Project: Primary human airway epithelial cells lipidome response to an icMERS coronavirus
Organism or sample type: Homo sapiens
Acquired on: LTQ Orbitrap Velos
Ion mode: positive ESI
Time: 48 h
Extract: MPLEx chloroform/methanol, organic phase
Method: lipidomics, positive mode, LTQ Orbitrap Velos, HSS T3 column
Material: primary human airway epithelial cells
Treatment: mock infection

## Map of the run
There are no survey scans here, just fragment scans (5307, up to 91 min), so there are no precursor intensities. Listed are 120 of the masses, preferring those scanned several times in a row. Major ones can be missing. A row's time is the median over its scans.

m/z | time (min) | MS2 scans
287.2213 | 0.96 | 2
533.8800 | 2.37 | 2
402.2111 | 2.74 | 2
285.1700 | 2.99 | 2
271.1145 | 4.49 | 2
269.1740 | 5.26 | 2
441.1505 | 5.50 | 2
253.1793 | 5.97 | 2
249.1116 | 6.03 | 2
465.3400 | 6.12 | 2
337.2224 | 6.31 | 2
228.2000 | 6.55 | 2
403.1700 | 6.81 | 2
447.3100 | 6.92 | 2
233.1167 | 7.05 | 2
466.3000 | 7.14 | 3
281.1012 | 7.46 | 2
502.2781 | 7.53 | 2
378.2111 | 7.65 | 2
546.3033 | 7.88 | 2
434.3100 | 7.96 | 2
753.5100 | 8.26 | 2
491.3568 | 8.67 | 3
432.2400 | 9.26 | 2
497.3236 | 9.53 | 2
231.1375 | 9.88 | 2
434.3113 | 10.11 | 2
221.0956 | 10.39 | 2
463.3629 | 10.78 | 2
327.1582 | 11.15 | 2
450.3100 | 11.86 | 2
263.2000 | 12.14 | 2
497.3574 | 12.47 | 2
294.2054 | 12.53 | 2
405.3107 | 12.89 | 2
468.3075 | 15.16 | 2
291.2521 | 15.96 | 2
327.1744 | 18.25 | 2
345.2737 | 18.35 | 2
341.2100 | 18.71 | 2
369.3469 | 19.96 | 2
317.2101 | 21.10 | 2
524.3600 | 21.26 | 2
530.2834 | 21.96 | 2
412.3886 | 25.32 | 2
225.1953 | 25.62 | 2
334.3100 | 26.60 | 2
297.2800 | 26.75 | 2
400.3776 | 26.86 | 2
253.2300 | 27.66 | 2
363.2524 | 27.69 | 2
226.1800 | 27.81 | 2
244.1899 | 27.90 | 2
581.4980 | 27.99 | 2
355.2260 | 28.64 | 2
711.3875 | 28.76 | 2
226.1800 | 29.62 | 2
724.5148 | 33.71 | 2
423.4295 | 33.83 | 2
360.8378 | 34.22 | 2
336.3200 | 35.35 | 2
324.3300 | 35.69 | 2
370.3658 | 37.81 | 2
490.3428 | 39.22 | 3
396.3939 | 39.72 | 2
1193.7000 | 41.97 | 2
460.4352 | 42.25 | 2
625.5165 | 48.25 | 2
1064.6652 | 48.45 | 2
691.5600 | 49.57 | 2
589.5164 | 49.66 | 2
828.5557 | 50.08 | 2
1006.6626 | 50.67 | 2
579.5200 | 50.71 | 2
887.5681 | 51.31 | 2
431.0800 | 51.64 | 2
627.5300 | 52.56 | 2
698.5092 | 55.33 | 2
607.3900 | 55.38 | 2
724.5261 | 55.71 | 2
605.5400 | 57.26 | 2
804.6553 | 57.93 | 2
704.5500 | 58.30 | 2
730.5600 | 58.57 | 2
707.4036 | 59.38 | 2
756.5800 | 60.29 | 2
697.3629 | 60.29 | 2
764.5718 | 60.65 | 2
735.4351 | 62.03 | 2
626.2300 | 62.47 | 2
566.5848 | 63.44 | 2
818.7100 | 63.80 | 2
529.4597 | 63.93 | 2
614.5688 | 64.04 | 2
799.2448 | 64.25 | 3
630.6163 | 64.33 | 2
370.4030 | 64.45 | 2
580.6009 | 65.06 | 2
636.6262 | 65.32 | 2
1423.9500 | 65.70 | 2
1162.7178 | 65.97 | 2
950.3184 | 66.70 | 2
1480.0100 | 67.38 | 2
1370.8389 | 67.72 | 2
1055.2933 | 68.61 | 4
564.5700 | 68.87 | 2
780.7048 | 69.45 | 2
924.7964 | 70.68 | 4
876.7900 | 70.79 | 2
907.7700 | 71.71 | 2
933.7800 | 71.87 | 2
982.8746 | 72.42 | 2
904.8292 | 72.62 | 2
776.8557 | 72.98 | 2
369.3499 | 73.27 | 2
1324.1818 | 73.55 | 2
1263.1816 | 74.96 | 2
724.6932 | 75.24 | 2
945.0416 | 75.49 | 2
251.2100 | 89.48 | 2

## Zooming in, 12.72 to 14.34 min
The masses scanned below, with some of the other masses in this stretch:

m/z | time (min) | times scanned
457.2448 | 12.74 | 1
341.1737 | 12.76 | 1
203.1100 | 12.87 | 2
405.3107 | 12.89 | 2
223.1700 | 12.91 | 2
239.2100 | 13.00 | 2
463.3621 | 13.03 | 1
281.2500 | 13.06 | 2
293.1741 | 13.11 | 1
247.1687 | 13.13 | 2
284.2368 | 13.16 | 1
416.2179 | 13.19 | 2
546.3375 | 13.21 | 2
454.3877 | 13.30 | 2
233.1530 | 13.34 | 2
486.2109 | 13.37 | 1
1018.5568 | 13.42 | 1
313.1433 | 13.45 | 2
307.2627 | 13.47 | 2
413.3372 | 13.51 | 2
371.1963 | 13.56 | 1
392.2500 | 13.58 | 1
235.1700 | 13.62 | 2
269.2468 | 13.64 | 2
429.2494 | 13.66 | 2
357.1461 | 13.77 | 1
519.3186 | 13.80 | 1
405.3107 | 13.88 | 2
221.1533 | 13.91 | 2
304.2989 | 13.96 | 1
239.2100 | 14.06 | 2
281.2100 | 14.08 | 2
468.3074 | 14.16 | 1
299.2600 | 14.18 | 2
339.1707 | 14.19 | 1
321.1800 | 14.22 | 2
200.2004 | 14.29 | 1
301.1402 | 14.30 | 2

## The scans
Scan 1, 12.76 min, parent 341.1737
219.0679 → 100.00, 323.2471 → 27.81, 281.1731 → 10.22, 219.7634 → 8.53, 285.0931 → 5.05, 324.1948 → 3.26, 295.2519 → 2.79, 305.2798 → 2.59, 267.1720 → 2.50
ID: Composition C21H25O4+; not identified further. This scan alone may not settle the call. Much of the strong signal is not assigned to this ion.

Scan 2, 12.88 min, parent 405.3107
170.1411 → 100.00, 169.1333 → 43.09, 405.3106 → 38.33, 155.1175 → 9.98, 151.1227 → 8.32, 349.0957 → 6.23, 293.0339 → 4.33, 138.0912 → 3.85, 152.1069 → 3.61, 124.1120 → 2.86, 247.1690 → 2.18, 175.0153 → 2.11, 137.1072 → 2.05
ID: By mass alone: 151.1227 C9H15N2+. Tentative formulas, best first: C24H41N2O3+ 0.26. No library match.

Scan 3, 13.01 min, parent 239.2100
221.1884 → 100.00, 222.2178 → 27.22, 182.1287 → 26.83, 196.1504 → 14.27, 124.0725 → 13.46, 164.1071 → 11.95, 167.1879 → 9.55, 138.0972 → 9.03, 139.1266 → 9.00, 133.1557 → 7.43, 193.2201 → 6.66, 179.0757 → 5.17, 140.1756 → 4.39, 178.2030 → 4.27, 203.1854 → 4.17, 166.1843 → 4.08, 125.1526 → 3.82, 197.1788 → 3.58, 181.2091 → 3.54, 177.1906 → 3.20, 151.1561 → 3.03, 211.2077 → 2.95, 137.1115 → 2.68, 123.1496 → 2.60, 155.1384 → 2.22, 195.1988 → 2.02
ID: Composition C14H27N2O+; not identified further. This scan alone may not settle the call. Much of the strong signal is not assigned to this ion.

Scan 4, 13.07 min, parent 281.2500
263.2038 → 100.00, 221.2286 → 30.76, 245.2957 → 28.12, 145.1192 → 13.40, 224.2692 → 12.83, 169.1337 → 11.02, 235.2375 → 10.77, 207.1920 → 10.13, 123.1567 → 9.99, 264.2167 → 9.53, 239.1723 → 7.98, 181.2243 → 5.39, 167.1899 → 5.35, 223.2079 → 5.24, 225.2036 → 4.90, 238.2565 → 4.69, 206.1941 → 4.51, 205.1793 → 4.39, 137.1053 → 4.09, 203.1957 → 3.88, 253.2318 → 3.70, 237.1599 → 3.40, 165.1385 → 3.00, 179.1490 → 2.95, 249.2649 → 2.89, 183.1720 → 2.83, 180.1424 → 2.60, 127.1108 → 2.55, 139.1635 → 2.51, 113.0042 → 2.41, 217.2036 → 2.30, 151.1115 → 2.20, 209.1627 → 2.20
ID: Losses from the precursor: C2H4O2 to 221.2286. No formula scored well. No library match.

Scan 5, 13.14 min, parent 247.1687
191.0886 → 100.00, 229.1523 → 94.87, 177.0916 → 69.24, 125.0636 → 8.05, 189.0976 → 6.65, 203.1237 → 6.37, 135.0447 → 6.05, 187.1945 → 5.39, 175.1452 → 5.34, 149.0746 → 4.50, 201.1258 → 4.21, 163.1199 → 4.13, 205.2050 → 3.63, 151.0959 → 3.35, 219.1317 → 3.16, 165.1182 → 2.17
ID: Composition C16H23O2+; not identified further. This scan alone may not settle the call. Much of the strong signal is not assigned to this ion.

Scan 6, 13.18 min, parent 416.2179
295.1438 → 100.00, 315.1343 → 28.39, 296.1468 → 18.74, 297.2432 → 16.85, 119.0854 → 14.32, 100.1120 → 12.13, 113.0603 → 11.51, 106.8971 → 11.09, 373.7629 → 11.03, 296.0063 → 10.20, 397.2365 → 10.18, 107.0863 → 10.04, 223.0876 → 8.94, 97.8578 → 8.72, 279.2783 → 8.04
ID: Tentative formulas, best first: C20H35NO6P+ 0.61. The first would be C20H34NO6P as [M+H]+. Under C20H35NO6P+: fragments: 315.1343 C15H24O5P+, 297.2432 C18H33O3+, 295.1438 C16H24O3P+, 119.0854 C9H11+, 113.0603 C6H9O2+, 107.0863 C8H11+, 100.1120 C6H14N+. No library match.

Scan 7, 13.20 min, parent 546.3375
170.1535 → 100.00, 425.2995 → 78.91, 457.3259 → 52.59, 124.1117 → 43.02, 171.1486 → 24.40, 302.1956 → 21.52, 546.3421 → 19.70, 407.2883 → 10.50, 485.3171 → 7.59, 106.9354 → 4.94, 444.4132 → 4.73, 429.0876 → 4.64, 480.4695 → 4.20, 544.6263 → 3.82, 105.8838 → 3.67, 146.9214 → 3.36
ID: By mass alone: 124.1117 C8H14N+. Tentative formulas, best first: C27H52N3O4S2+ 0.10. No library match.

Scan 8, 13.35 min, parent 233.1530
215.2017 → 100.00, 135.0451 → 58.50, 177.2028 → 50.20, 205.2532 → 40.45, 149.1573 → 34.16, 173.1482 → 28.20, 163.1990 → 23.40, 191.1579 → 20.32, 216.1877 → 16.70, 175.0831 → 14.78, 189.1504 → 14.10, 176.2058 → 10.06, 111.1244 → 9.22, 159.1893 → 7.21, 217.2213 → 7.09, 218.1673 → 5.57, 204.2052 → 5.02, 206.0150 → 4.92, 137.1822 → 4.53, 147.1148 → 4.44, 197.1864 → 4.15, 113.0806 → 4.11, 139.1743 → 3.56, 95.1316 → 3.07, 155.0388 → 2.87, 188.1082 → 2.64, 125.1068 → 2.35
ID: Composition C15H21O2+; not identified further. This scan alone may not settle the call. Much of the strong signal is not assigned to this ion.

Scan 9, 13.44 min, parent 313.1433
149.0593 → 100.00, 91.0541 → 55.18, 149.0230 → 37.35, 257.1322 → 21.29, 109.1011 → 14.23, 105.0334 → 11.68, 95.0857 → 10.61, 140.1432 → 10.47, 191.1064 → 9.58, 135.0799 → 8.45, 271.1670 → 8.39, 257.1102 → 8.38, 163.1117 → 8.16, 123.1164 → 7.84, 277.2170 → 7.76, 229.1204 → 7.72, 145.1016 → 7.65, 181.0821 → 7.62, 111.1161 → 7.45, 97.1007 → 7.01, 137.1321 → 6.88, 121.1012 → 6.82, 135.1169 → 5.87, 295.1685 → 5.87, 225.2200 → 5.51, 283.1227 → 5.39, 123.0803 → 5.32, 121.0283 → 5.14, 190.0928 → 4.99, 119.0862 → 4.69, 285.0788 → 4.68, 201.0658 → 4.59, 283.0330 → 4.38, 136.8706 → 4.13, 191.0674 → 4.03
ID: Best ion formula, uncertain: C19H21O4+.
Structure candidates for C19H20O4 [M+H]+, most likely first: 10% Benzyl butyl phthalate, CCCCOC(=O)c1ccccc1C(=O)OCc1ccccc1 | 90% other
Assigned peaks: m/z 191.1064 C12H15O2+ | m/z 163.1117 C11H15O+ | m/z 149.0593 C9H9O2+ | m/z 149.0230 C8H5O3+ | m/z 145.1016 C11H13+ | m/z 135.1169 C10H15+ | m/z 135.0799 C9H11O+ | m/z 123.1164 C9H15+ | m/z 123.0803 C8H11O+ | m/z 121.1012 C9H13+ | m/z 121.0283 C7H5O2+ | m/z 119.0862 C9H11+ | m/z 111.1161 C8H15+ | m/z 109.1011 C8H13+ | m/z 105.0334 C7H5O+ | m/z 97.1007 C7H13+ | m/z 95.0857 C7H11+ | m/z 91.0541 C7H7+

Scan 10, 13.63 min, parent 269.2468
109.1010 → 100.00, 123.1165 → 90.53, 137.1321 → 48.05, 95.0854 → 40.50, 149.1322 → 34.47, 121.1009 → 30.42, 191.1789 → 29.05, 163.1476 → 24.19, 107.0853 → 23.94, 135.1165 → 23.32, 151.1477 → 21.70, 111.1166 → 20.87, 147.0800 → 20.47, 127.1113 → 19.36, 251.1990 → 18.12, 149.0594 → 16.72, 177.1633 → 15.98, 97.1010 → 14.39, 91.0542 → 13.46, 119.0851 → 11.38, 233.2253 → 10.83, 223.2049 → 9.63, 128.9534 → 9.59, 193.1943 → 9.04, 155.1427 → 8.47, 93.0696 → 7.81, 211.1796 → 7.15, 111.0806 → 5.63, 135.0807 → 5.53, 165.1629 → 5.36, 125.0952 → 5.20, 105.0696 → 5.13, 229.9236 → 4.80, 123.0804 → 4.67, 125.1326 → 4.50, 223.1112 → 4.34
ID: Likely formula C17H32O2 ([M+H]+, ion C17H33O2+).
Assigned peaks: m/z 233.2253 C17H29+ (2 H2O lost) | m/z 223.2049 C15H27O+ (C2H6O lost) | m/z 193.1943 C14H25+ (C3H8O2 lost) | m/z 191.1789 C14H23+ | m/z 165.1629 C12H21+ | m/z 155.1427 C10H19O+ | m/z 151.1477 C11H19+ | m/z 137.1321 C10H17+ | m/z 135.1165 C10H15+ | m/z 127.1113 C8H15O+ | m/z 125.1326 C9H17+ | m/z 125.0952 C8H13O+ | m/z 123.1165 C9H15+ | m/z 123.0804 C8H11O+ | m/z 121.1009 C9H13+ | m/z 119.0851 C9H11+ | m/z 111.1166 C8H15+ | m/z 111.0806 C7H11O+ | m/z 109.1010 C8H13+ | m/z 107.0853 C8H11+ | m/z 105.0696 C8H9+ | m/z 97.1010 C7H13+ | m/z 95.0854 C7H11+ | m/z 93.0696 C7H9+ | m/z 91.0542 C7H7+

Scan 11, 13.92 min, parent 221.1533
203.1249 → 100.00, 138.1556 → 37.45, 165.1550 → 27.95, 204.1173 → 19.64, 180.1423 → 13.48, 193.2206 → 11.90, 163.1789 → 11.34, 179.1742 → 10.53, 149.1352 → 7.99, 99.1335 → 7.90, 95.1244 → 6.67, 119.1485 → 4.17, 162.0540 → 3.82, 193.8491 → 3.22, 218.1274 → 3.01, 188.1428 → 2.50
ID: Composition C14H21O2+; not identified further. This scan alone may not settle the call. Much of the strong signal is not assigned to this ion.

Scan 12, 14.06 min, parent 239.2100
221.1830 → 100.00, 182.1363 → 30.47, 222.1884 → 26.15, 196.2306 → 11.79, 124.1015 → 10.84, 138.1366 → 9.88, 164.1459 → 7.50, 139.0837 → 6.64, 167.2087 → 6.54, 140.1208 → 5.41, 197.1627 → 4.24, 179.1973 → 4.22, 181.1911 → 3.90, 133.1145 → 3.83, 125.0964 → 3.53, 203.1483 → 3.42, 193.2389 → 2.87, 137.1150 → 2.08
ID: Composition C14H27N2O+; not identified further. This scan alone may not settle the call. Much of the strong signal is not assigned to this ion.

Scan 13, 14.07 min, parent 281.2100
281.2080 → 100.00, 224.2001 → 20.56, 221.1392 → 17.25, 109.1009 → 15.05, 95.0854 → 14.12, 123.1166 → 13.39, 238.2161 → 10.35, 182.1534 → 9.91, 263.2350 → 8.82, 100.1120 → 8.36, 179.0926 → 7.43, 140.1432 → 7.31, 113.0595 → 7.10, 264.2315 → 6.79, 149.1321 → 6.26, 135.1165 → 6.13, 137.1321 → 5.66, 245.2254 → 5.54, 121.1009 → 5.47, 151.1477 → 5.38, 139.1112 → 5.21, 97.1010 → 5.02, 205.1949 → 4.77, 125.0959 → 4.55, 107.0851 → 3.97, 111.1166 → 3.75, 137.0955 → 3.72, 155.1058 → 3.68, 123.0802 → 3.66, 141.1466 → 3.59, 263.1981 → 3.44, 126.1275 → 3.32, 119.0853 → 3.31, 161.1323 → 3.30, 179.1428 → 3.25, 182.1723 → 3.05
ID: By mass alone: 161.1323 C12H17+, 151.1477 C11H19+, 149.1321 C11H17+, 137.1321 C10H17+, 135.1165 C10H15+, 125.0959 C8H13O+, 123.1166 C9H15+, 123.0802 C8H11O+, 121.1009 C9H13+, 119.0853 C9H11+, 113.0595 C6H9O2+, 111.1166 C8H15+, 109.1009 C8H13+, 107.0851 C8H11+, 100.1120 C6H14N+, 97.1010 C7H13+, 95.0854 C7H11+. No formula scored well. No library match.

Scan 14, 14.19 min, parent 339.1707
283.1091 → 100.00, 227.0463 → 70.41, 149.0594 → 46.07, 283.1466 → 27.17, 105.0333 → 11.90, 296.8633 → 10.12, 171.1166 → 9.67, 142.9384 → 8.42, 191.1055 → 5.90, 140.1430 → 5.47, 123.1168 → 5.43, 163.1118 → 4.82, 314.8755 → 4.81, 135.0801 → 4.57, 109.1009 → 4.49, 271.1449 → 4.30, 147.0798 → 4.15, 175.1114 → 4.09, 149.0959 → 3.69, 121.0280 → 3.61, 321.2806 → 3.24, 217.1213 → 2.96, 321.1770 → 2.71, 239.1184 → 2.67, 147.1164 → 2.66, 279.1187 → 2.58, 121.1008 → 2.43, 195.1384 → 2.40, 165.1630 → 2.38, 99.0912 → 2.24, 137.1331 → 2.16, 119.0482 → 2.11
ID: Losses from the precursor: C4H8 to 283.1091. By mass alone: 171.1166 C13H15+, 140.1430 C9H18N+, 123.1168 C9H15+. Tentative formulas, best first: C18H28O4P+ 0.11. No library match.

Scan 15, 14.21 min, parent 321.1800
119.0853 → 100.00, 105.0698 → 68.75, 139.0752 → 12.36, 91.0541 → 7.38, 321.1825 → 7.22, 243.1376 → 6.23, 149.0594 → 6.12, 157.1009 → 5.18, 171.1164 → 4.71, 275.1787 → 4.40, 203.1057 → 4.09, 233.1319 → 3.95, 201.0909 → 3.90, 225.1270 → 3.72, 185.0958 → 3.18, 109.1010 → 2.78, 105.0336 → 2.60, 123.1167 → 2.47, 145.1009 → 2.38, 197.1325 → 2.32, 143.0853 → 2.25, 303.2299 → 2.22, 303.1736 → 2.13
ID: Best ion formula, uncertain: C17H25N2O4+.
Assigned peaks: m/z 321.1825 C17H25N2O4+ precursor | m/z 243.1376 C16H19O2+ (CH6N2O2 lost) | m/z 203.1057 C13H15O2+ | m/z 171.1164 C13H15+ | m/z 157.1009 C12H13+ | m/z 149.0594 C9H9O2+ | m/z 139.0752 C8H11O2+ | m/z 119.0853 C9H11+ | m/z 105.0698 C8H9+ | m/z 91.0541 C7H7+

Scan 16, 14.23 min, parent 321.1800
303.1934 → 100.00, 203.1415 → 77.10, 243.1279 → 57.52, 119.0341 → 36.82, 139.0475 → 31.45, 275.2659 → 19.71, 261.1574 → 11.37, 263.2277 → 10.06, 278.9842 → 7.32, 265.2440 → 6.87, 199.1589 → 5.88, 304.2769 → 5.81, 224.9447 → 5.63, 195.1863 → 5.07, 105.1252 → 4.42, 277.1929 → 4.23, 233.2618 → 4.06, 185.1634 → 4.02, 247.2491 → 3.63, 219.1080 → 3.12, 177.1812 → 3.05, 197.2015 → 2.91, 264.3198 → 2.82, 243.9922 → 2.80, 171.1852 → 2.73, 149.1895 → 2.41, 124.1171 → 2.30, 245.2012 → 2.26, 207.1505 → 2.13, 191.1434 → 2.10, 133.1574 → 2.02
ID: Best ion formula, uncertain: C17H25N2O4+. This scan alone may not settle the call. Much of the strong signal is not assigned to this ion.

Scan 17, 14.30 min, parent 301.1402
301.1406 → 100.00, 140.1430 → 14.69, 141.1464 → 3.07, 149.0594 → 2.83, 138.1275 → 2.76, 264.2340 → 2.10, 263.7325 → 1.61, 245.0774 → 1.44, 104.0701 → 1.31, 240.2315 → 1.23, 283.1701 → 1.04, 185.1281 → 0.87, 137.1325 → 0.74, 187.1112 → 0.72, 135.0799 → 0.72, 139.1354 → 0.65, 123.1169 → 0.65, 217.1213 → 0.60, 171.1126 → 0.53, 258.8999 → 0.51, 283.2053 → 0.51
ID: Best ion formula, uncertain: C16H22NaO4+.

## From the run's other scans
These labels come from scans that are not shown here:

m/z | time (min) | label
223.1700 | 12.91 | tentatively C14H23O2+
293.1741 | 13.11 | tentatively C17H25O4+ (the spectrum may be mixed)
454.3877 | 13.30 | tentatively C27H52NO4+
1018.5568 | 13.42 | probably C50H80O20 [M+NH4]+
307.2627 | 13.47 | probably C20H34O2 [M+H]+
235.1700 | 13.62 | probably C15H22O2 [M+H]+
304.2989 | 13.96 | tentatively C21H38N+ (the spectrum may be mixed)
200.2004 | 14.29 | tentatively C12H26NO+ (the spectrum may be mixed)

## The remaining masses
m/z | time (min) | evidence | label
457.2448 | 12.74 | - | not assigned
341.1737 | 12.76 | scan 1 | probably C21H25O4+ (the spectrum may be mixed)
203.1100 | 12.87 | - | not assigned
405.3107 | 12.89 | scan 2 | not assigned
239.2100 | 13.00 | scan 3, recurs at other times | probably C14H27N2O+ (the spectrum may be mixed) (perhaps background, or a peak's tail)
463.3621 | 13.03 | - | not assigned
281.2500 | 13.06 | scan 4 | not assigned
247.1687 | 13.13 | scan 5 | probably C16H23O2+ (the spectrum may be mixed)
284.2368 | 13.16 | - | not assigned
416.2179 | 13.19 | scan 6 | not assigned
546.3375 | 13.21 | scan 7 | not assigned
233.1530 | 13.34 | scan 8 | probably C15H21O2+ (the spectrum may be mixed)
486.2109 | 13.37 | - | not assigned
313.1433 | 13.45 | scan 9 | tentatively C19H21O4+
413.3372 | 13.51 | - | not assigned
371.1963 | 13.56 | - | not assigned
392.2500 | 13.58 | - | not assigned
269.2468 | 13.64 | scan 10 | probably C17H32O2 [M+H]+
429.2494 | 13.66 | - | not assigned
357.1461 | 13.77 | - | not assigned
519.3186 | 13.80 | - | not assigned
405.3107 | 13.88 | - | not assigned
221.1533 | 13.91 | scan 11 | probably C14H21O2+ (the spectrum may be mixed)
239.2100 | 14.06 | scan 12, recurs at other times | probably C14H27N2O+ (the spectrum may be mixed) (perhaps background, or a peak's tail)
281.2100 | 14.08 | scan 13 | not assigned
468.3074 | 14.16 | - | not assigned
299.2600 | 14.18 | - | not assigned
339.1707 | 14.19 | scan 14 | not assigned
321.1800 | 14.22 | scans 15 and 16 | tentatively C17H25N2O4+
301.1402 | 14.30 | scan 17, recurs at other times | tentatively C16H22NaO4+ (perhaps background, or a peak's tail)